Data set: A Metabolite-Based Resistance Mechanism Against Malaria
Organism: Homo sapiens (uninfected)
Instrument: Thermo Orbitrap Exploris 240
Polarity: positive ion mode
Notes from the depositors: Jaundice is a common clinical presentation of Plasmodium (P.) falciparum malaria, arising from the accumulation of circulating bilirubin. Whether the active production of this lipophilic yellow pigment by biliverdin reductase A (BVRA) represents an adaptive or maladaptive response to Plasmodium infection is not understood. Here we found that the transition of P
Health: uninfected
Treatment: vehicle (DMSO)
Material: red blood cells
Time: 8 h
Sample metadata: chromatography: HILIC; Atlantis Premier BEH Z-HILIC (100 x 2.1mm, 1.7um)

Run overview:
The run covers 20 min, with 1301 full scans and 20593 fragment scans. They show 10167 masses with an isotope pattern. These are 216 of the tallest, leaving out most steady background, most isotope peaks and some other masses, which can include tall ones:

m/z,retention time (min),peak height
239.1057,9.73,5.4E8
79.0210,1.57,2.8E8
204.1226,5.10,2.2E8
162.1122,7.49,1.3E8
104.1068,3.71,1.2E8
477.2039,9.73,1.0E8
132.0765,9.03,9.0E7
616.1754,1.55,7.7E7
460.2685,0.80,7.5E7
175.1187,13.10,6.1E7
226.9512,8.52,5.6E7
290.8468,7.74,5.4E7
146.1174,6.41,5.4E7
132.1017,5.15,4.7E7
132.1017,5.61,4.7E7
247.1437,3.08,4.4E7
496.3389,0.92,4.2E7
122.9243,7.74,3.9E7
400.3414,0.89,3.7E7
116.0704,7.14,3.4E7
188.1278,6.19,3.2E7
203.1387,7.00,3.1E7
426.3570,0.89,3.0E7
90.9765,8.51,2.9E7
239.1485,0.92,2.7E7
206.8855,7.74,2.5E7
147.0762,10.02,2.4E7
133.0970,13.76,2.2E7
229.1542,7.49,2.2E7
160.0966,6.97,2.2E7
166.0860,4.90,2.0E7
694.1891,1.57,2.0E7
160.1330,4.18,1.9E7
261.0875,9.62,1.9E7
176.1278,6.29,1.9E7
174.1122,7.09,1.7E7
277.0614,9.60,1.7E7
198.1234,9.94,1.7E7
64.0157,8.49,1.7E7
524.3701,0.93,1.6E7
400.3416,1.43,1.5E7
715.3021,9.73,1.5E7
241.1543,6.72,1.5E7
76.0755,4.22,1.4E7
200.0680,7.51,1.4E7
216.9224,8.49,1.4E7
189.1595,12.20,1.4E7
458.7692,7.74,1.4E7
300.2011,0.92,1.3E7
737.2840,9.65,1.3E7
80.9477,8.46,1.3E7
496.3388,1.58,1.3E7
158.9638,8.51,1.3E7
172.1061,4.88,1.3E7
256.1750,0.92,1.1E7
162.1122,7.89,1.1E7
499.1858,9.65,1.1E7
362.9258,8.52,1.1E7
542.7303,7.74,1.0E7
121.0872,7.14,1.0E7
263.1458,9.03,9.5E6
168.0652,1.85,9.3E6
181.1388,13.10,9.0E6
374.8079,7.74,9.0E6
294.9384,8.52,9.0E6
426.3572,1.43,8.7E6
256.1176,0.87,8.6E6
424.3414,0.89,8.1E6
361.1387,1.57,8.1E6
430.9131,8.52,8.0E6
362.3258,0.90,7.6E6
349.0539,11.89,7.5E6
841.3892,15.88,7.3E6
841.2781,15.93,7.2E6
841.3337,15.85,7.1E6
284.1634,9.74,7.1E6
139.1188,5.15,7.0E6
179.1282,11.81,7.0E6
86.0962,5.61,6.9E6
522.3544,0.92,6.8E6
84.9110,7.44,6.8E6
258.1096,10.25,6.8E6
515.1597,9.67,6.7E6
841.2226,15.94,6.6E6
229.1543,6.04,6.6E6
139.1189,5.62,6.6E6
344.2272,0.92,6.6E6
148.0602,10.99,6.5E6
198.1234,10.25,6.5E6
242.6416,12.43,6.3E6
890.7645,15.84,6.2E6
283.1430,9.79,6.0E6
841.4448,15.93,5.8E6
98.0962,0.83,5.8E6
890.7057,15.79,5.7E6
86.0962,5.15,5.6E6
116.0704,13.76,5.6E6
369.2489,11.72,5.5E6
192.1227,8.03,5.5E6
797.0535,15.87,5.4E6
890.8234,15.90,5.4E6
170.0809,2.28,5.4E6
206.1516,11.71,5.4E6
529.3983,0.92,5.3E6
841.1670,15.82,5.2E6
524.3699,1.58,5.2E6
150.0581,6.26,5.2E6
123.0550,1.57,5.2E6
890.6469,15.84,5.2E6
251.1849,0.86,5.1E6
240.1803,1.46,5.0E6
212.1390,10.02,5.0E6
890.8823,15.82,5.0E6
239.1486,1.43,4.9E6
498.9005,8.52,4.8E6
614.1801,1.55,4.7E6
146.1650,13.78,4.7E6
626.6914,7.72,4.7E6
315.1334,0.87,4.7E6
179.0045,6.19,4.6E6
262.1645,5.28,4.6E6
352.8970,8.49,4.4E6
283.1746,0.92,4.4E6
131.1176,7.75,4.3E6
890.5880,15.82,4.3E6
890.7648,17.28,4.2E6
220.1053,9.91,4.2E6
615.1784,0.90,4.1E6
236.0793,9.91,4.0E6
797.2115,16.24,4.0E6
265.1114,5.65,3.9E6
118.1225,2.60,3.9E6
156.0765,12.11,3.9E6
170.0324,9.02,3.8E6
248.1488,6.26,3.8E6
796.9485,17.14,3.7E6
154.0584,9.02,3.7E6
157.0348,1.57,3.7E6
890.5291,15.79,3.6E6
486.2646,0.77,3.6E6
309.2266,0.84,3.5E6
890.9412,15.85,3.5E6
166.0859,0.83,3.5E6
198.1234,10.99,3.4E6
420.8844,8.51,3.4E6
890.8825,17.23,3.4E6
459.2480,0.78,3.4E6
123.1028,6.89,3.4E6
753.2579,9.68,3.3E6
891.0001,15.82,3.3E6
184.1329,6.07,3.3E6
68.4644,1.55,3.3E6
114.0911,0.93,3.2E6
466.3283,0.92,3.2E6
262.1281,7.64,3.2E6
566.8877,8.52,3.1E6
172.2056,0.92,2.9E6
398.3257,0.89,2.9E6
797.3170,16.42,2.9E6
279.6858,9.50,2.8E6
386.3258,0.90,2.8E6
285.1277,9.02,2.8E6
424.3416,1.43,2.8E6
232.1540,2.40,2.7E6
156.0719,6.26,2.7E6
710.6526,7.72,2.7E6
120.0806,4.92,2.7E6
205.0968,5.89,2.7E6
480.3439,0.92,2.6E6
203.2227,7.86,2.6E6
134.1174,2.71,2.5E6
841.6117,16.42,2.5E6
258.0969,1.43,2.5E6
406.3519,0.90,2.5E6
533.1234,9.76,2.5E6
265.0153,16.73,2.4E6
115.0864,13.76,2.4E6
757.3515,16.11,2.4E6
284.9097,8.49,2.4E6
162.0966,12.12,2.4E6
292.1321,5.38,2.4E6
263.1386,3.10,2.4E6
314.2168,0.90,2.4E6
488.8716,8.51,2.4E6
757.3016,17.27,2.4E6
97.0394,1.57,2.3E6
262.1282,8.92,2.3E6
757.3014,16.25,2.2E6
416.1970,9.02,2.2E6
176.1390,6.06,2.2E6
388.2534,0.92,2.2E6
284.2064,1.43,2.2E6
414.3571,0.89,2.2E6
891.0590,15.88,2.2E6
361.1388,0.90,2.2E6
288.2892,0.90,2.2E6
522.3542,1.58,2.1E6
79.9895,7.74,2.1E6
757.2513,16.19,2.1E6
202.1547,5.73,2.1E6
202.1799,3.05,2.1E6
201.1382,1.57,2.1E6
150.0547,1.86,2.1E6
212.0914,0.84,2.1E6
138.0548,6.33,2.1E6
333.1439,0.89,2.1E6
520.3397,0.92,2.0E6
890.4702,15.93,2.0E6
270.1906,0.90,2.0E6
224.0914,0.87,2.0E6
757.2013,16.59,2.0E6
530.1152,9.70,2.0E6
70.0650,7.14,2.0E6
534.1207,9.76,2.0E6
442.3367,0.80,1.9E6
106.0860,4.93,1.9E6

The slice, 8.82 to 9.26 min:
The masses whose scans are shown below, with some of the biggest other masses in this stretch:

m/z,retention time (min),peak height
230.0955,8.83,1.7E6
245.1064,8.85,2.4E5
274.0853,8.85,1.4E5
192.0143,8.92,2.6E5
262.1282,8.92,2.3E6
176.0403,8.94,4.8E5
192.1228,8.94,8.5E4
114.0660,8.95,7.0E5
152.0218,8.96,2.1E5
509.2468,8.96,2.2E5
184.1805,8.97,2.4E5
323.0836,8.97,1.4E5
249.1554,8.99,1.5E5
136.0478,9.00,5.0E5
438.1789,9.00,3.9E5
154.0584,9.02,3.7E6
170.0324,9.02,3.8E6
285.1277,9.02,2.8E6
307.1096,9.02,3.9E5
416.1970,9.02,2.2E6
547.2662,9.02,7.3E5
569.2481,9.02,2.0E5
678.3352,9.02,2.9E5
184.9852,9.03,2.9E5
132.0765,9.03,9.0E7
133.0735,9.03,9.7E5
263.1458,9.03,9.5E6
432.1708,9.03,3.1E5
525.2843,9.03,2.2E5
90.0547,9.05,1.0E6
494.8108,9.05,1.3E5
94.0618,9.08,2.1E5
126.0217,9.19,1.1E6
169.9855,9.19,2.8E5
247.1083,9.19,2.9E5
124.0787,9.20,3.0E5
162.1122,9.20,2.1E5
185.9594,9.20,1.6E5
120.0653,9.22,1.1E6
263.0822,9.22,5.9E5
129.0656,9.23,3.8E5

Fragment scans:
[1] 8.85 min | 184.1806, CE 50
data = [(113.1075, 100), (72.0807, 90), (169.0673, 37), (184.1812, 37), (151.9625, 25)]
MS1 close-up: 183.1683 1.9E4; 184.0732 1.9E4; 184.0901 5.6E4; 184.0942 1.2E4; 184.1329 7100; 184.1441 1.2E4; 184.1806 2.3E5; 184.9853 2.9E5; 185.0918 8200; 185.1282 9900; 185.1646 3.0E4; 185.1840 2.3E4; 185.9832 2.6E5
Likely formula C10H21N3 ([M+H]+, ion C10H22N3+). Confidence 0.79.
Peaks:
- 72.0807: C4H10N+
- 113.1075: C6H13N2+
- 184.1812: C10H22N3+ (precursor)

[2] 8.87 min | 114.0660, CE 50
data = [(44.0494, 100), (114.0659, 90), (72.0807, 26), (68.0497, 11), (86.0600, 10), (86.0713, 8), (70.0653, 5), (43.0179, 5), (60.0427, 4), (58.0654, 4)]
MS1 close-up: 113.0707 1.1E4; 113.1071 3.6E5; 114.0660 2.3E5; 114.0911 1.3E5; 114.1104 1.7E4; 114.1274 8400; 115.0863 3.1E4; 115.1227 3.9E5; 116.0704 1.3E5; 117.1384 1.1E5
Likely Creatinine, CN1CC(=O)NC1=N (C4H7N3O, [M+H]+). Confidence 0.87. Likely class: Carboxylic acids and derivatives.
Peaks:
- 43.0179: C2H3O+
- 44.0494: C2H6N+
- 58.0654: C3H8N+
- 86.0713: C3H8N3+
- 114.0659: C4H8N3O+ (precursor)
Chance of each structure for C4H7N3O [M+H]+:
- 0.87 Creatinine, CN1CC(=O)NC1=N
- 0.13 not listed

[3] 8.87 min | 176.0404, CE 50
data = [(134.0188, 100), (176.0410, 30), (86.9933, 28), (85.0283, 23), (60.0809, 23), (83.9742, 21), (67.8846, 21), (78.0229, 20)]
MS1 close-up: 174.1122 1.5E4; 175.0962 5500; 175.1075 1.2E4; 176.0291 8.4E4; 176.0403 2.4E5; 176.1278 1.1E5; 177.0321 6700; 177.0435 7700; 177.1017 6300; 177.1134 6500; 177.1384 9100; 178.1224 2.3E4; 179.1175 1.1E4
No confident formula. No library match.

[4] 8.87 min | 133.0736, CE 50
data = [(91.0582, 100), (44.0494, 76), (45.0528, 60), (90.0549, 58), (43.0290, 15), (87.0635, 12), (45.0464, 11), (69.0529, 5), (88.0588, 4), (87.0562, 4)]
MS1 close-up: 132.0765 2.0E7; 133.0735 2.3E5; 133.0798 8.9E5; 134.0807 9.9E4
Fragments with one fitting formula: 90.0549 C3H8NO2+, 44.0494 C2H6N+. No confident formula. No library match. The spectrum may be mixed.

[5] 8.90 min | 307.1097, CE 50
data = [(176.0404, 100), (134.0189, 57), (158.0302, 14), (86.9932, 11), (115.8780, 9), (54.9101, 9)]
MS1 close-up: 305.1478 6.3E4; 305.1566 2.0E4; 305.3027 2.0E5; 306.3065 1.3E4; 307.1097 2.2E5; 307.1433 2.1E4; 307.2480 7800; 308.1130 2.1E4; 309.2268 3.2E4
No confident formula. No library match.

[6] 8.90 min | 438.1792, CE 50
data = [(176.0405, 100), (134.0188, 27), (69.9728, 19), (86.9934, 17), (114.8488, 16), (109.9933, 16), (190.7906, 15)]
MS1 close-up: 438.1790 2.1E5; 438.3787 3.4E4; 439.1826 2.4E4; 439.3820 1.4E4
No confident formula. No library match.

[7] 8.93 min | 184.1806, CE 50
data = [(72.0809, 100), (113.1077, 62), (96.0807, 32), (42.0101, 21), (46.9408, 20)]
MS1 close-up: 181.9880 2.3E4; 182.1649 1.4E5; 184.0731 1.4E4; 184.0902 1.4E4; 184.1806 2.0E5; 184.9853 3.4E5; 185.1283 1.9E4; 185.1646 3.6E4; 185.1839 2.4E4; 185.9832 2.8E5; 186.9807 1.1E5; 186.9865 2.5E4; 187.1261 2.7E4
Likely formula C10H21N3 ([M+H]+, ion C10H22N3+). Confidence 0.78.
Peaks:
- 72.0809: C4H10N+
- 96.0807: C6H10N+
- 113.1077: C6H13N2+
Chance of each structure for C10H21N3 [M+H]+:
- 0.15 N'-(3,4,5,6-tetrahydro-2H-azepin-7-yl)butane-1,4-diamine, NCCCCNC1=NCCCCC1
- 0.03 N-(2-piperazin-2-ylethyl)butan-2-imine, CCC(C)=NCCC1CNCCN1
- 0.82 not listed

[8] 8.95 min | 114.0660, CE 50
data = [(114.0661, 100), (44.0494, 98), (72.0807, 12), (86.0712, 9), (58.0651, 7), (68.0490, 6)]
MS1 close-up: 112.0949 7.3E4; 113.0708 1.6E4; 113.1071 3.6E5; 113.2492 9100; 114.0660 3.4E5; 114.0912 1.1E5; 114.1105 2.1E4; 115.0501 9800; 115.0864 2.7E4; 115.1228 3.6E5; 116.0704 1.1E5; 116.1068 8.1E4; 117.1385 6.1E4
Likely Creatinine, CN1CC(=O)NC1=N (C4H7N3O, [M+H]+). Confidence 0.87. Likely class: Carboxylic acids and derivatives.
Peaks:
- 44.0494: C2H6N+
- 58.0651: C3H8N+
- 86.0712: C3H8N3+
- 114.0661: C4H8N3O+ (precursor)
Chance of each structure for C4H7N3O [M+H]+:
- 0.87 Creatinine, CN1CC(=O)NC1=N
- 0.13 not listed

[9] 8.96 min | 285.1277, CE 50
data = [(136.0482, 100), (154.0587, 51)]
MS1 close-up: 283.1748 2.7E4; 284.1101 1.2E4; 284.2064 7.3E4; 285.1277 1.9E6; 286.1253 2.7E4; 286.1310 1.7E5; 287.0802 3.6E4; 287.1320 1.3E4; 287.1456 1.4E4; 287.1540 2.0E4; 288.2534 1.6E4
Tentatively Creatine, CN(CC(=O)O)C(=N)N (C4H9N3O2, [2M+Na]+). Confidence 0.69. Likely class: Carboxylic acids and derivatives. This ion alone may not settle the call.
Peaks:
- 136.0482: C4H7N3NaO+
- 154.0587: C4H9N3NaO2+

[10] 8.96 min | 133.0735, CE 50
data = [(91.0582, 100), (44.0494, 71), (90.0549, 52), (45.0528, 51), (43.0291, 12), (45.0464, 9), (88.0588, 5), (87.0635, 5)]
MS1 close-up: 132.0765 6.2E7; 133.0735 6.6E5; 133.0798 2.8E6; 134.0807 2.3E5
Fragments with one fitting formula: 90.0549 C3H8NO2+, 44.0494 C2H6N+. No confident formula. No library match. The spectrum may be mixed.

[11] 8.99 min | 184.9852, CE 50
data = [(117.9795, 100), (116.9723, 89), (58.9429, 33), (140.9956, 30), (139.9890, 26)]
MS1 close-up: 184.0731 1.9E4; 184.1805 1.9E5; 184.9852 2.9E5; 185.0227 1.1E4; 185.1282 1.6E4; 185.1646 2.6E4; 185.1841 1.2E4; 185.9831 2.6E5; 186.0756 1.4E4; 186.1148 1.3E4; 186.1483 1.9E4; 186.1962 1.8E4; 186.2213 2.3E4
Likely inorganic or metal-containing ion. Confidence 0.80.

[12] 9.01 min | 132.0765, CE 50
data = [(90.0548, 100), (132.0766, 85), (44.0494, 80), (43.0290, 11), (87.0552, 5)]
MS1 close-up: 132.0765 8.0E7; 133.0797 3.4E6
C4H9N3O2, seen as [M+H]+. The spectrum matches Creatine, CN(CC(=O)O)C(=N)N (MSI level 2).
Peaks:
- 44.0494: C2H6N+
- 87.0552: C3H7N2O+
- 90.0548: C3H8NO2+
- 132.0766: C4H10N3O2+ (precursor)

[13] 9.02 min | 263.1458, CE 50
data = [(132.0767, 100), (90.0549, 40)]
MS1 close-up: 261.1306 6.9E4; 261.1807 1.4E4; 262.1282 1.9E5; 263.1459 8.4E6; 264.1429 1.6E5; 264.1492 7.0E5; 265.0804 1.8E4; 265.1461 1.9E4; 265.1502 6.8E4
Elutes with scan 12, and together they fit one molecule, C4H9N3O2, as [M+H]+ there and [2M+H]+ here. The ion is then C8H19N6O4+.
Peaks:
- 90.0549: C3H8NO2+
- 132.0767: C4H10N3O2+

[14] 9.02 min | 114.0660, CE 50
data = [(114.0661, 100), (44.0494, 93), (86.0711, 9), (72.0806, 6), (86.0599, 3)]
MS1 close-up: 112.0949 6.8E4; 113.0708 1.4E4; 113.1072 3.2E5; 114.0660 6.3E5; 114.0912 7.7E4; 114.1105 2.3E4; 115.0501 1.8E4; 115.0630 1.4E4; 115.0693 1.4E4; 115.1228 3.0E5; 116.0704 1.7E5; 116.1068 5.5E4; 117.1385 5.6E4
Likely Creatinine, CN1CC(=O)NC1=N (C4H7N3O, [M+H]+). Confidence 0.87. Likely class: Carboxylic acids and derivatives.
Peaks:
- 44.0494: C2H6N+
- 86.0711: C3H8N3+
- 114.0661: C4H8N3O+ (precursor)
Chance of each structure for C4H7N3O [M+H]+:
- 0.87 Creatinine, CN1CC(=O)NC1=N
- 0.13 not listed

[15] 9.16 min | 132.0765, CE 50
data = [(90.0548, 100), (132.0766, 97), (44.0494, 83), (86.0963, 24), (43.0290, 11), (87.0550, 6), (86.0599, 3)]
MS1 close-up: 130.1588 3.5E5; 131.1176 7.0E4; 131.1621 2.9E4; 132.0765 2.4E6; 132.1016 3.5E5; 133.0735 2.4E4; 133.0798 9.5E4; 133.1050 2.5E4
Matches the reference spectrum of Creatine. Formula C4H9N3O2, ion [M+H]+, structure C(C(=O)O)N(C)C(=N)N.
Peaks:
- 44.0494: C2H6N+
- 87.0550: C3H7N2O+
- 90.0548: C3H8NO2+
- 132.0766: C4H10N3O2+ (precursor)

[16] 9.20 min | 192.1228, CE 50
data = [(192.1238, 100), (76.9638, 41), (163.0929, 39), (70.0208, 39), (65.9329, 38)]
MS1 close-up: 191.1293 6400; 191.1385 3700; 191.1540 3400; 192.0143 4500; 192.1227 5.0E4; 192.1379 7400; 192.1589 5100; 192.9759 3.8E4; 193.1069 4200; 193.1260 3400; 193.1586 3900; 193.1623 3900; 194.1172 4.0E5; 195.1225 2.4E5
Tentative composition C8H18NO4+. Some main peaks are unassigned, so the spectrum may be mixed.

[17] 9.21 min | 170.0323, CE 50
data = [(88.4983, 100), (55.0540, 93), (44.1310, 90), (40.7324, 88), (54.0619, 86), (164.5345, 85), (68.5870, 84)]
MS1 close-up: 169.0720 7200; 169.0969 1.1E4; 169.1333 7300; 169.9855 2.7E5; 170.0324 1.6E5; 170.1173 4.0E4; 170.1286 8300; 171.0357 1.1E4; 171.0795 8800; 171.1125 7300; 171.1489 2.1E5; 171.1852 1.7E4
This mass peaks at the same time as that of scan 12, and together they fit one molecule, C4H9N3O2, as [M+H]+ there and [M+K]+ here. That would make the ion C4H9KN3O2+.

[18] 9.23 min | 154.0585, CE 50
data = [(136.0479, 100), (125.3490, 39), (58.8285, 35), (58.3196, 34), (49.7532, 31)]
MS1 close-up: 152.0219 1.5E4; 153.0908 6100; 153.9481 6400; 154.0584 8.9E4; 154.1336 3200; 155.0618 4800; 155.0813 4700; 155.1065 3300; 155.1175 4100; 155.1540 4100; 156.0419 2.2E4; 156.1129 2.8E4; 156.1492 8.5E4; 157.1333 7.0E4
This mass peaks at the same time as that of scan 12, and together they fit one molecule, C4H9N3O2, as [M+H]+ there and [M+Na]+ here. So this ion is probably C4H9N3NaO2+.

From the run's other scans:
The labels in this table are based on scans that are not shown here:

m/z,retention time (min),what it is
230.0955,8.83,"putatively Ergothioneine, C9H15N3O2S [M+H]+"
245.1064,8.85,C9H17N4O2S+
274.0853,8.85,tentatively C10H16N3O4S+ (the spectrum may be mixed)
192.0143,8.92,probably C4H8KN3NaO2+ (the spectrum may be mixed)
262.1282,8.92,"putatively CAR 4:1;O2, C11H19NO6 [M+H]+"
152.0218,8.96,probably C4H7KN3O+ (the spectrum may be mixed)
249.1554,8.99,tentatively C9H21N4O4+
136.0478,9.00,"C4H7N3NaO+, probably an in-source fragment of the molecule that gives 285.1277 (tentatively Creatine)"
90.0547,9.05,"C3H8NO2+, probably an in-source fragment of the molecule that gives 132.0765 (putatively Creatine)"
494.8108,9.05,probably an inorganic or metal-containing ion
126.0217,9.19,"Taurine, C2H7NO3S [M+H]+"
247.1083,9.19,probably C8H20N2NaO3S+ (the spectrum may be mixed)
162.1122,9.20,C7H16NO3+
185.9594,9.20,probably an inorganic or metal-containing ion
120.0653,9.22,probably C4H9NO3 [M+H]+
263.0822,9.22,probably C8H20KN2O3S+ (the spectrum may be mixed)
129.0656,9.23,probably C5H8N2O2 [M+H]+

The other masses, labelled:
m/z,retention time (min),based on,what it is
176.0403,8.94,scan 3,not assigned
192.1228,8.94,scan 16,tentatively C8H18NO4+ (the spectrum may be mixed)
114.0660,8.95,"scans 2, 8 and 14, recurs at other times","likely Creatinine, C4H7N3O [M+H]+ (perhaps background, or a peak's tail)"
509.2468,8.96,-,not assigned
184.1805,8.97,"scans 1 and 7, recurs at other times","probably C10H21N3 [M+H]+ (perhaps background, or a peak's tail)"
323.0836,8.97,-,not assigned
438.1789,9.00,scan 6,not assigned
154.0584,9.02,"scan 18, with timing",probably [M+Na]+ of the molecule that gives 132.0765 (putatively Creatine)
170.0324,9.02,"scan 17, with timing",probably [M+K]+ of the molecule that gives 132.0765 (putatively Creatine)
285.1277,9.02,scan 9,"tentatively Creatine, C4H9N3O2 [2M+Na]+"
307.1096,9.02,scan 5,not assigned
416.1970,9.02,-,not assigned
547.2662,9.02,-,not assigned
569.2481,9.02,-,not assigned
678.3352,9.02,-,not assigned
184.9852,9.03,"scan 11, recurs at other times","probably an inorganic or metal-containing ion (perhaps background, or a peak's tail)"
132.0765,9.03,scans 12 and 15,"putatively Creatine, C4H9N3O2 [M+H]+"
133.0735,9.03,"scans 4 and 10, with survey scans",probably an isotope peak of 132.0765
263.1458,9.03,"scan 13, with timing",probably [2M+H]+ of the molecule that gives 132.0765 (putatively Creatine)
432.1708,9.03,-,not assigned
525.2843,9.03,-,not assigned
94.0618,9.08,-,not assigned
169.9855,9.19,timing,probably [M+2Na-H]+ of the molecule that gives 126.0217 (Taurine)
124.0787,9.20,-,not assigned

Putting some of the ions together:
- At 9.02 min, 2 masses probably come from one molecule, tentatively Creatine (C4H9N3O2): 285.1277 [2M+Na]+ and 136.0478 fragment.
- At 9.03 min, 5 masses probably come from one molecule, putatively Creatine (C4H9N3O2): 132.0765 [M+H]+, 154.0584 [M+Na]+, 170.0324 [M+K]+, 263.1458 [2M+H]+ and 90.0547 fragment.
- At 9.19 min, 2 masses probably come from one molecule, Taurine (C2H7NO3S): 126.0217 [M+H]+ and 169.9855 [M+2Na-H]+.